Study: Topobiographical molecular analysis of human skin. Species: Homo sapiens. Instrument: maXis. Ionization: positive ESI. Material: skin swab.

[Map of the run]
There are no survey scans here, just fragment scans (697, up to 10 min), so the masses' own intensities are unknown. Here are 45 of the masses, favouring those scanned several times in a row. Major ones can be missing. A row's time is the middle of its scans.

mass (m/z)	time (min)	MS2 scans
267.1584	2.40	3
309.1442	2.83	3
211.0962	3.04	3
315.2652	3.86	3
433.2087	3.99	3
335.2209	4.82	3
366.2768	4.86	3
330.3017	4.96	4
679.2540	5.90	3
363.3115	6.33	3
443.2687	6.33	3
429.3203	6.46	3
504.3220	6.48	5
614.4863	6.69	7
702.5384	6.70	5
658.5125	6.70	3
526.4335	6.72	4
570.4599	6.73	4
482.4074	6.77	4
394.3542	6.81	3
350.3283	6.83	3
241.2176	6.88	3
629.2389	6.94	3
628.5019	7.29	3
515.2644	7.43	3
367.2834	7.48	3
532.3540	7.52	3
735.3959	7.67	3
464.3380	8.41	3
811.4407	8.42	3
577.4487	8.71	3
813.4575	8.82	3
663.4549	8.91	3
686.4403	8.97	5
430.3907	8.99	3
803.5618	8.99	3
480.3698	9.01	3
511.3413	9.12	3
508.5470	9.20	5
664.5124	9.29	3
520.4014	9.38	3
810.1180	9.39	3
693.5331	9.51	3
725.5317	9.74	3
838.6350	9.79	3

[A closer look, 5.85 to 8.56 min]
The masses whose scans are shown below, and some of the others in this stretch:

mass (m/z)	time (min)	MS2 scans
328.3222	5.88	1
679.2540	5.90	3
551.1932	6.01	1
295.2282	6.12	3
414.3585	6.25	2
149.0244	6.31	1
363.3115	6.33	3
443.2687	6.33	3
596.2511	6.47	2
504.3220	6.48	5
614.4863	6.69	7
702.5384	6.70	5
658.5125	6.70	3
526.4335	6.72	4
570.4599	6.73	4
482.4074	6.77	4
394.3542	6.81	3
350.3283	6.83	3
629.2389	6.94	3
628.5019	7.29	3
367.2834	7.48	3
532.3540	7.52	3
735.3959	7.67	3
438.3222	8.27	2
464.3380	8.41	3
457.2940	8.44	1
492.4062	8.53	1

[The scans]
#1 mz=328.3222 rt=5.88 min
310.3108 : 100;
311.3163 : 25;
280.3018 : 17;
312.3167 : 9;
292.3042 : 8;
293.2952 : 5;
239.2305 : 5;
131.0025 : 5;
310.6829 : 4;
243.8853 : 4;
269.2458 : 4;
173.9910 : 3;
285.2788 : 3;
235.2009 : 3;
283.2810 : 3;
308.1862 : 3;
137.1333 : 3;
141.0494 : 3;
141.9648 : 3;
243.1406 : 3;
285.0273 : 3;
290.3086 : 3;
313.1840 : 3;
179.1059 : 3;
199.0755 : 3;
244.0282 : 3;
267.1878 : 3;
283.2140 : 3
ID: Composition C20H42NO2+; not identified further.
Peak assignments: m/z 310.3108 C20H40NO+ (loss of H2O)

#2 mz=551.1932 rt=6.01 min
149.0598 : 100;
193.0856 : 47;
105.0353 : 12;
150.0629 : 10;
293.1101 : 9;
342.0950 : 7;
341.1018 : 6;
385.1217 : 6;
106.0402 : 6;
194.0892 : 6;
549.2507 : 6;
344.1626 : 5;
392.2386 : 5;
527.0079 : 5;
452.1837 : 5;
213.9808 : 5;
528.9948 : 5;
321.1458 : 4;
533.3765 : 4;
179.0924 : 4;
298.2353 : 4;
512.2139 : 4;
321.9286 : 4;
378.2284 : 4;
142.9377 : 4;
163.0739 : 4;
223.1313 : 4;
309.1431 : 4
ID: C30H31O10+; most likely C30H30O10 as [M+H]+. No structure assigned. Class: Benzene and substituted derivatives.
Possible structures for C30H30O10 [M+H]+ (probability): O=C(OCCOCCOC(=O)c1ccccc1C(=O)OCCOCCOC(=O)c1ccccc1)c1ccccc1 (in silico), p=22% | other, p=78%
Peak assignments: m/z 149.0598 C9H9O2+ | m/z 179.0924 C7H15O5+ | m/z 193.0856 C11H13O3+ | m/z 321.1458 C21H21O3+ | m/z 341.1018 C19H17O6+

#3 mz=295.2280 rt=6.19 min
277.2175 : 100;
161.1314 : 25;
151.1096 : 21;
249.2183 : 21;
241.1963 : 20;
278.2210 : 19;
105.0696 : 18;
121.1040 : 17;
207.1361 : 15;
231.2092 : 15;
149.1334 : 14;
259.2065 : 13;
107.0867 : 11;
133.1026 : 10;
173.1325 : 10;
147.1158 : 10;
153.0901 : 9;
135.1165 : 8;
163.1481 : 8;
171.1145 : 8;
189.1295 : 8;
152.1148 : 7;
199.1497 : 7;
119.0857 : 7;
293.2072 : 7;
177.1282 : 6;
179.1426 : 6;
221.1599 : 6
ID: Composition C18H31O3+; not identified further.
Peak assignments: m/z 105.0696 C8H9+ | m/z 107.0867 C8H11+ | m/z 119.0857 C9H11+ | m/z 135.1165 C10H15+ | m/z 147.1158 C11H15+ | m/z 149.1334 C11H17+ | m/z 151.1096 C10H15O+ | m/z 153.0901 C9H13O2+ | m/z 161.1314 C12H17+ | m/z 163.1481 C12H19+ | m/z 177.1282 C12H17O+ | m/z 179.1426 C12H19O+ | m/z 207.1361 C13H19O2+ (loss of C5H12O) | m/z 231.2092 C17H27+ (loss of CH2O2 + H2O) | m/z 241.1963 C18H25+ (loss of 3 H2O) | m/z 249.2183 C17H29O+ (loss of CH2O2) | m/z 259.2065 C18H27O+ (loss of 2 H2O) | m/z 277.2175 C18H29O2+ (loss of H2O)

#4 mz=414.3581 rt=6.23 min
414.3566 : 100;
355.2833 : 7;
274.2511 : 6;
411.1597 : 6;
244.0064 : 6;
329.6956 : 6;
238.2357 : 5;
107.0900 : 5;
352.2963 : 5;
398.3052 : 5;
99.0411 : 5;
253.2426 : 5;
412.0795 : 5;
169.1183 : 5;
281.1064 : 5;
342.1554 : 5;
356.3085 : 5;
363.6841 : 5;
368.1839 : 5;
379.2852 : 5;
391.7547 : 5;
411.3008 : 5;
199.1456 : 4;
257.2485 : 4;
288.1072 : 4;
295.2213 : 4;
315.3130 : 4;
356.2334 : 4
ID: Tentative composition C24H48NO4+.

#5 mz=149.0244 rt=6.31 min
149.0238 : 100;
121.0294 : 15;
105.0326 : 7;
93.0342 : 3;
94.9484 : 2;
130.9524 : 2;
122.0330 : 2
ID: Composition C8H5O3+; not identified further.
Peak assignments: m/z 93.0342 C6H5O+ (loss of C2O2) | m/z 105.0326 C7H5O+ (loss of CO2) | m/z 121.0294 C7H5O2+ (loss of CO) | m/z 149.0238 C8H5O3+ precursor

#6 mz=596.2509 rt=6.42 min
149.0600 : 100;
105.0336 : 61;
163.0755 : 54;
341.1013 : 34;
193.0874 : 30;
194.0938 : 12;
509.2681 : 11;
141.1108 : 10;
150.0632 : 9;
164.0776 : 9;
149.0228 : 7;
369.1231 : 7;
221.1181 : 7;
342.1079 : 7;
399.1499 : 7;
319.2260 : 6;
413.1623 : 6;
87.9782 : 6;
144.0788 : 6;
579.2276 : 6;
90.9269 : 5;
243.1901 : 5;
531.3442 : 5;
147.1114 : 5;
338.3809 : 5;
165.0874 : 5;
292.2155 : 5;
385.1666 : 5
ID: Composition C32H38NO10+; not identified further.
Peak assignments: m/z 105.0336 C7H5O+ | m/z 149.0228 C8H5O3+ | m/z 149.0600 C9H9O2+ | m/z 163.0755 C10H11O2+ | m/z 319.2260 C20H31O3+ | m/z 341.1013 C19H17O6+

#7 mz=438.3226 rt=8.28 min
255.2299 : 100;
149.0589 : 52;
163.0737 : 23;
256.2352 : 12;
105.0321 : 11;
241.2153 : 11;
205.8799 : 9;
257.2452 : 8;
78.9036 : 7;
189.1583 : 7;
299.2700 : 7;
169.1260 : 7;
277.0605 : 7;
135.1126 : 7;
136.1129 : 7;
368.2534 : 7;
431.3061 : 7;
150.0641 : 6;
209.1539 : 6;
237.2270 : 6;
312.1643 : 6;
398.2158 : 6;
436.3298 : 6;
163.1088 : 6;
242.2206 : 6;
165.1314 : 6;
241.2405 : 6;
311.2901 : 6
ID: Tentative composition C25H44NO5+.
Peak assignments: m/z 105.0321 C7H5O+ | m/z 136.1129 C9H14N+ | m/z 149.0589 C9H9O2+ | m/z 163.0737 C10H11O2+ | m/z 209.1539 C13H21O2+ | m/z 241.2153 C15H29O2+ | m/z 255.2299 C16H31O2+ | m/z 257.2452 C16H33O2+ | m/z 299.2700 C22H35+ | m/z 311.2901 C20H39O2+

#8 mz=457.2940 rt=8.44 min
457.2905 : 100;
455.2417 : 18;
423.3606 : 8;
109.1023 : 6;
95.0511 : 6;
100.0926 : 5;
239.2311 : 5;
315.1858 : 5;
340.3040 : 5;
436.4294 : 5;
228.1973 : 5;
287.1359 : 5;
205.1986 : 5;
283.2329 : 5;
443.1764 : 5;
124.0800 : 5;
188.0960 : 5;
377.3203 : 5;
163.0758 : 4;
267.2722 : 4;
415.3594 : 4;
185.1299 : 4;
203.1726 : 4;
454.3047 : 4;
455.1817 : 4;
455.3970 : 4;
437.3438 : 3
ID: Tentative composition C26H42NaO5+. Another ion of the same compound would help confirm this.

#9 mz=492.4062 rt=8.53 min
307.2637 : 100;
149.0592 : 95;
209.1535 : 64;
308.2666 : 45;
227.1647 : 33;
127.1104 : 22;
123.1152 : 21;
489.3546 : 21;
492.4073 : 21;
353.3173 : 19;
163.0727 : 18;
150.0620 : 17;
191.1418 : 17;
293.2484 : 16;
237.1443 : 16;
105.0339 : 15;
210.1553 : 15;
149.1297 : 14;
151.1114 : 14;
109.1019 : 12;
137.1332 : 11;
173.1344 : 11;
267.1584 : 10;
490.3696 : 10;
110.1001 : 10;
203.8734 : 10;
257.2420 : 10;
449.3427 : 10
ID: Tentative composition C30H54NO4+.
Peak assignments: m/z 105.0339 C7H5O+ | m/z 109.1019 C8H13+ | m/z 123.1152 C9H15+ | m/z 127.1104 C8H15O+ | m/z 137.1332 C10H17+ | m/z 149.0592 C9H9O2+ | m/z 151.1114 C10H15O+ | m/z 163.0727 C10H11O2+ | m/z 191.1418 C13H19O+ | m/z 209.1535 C13H21O2+ | m/z 227.1647 C13H23O3+ | m/z 267.1584 C15H23O4+ | m/z 293.2484 C19H33O2+ | m/z 307.2637 C20H35O2+ | m/z 492.4073 C30H54NO4+ precursor

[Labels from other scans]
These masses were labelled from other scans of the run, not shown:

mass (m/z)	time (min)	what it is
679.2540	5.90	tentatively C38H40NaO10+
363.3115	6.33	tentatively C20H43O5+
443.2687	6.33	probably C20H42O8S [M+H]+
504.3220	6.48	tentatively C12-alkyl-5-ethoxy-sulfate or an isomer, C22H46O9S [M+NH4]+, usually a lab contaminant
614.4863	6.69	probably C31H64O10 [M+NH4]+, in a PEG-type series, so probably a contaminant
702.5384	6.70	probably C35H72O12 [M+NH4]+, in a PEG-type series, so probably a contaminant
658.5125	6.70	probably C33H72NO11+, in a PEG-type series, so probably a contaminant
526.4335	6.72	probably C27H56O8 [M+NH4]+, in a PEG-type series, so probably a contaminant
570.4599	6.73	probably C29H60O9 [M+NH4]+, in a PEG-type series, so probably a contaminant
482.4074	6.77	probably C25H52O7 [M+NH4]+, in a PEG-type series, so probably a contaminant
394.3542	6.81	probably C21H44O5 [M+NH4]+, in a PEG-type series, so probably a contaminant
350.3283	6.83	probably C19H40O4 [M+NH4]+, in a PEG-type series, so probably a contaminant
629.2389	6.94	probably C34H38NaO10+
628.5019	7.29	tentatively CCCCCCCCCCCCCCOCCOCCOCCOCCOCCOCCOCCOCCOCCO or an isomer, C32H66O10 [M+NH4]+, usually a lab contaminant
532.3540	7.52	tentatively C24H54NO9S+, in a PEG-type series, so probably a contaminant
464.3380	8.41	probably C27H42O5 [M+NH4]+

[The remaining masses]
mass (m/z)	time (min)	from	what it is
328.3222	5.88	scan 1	C20H42NO2+
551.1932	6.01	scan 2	probably C30H30O10 [M+H]+
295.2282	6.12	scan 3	C18H31O3+
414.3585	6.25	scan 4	tentatively C24H48NO4+
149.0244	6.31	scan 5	C8H5O3+
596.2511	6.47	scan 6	C32H38NO10+
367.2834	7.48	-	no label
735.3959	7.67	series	likely a PEG-type polymer or detergent, in a series 44.026 Da apart in neutral mass
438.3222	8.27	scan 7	tentatively C25H44NO5+
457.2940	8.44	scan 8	tentatively C26H42NaO5+
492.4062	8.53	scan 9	tentatively C30H54NO4+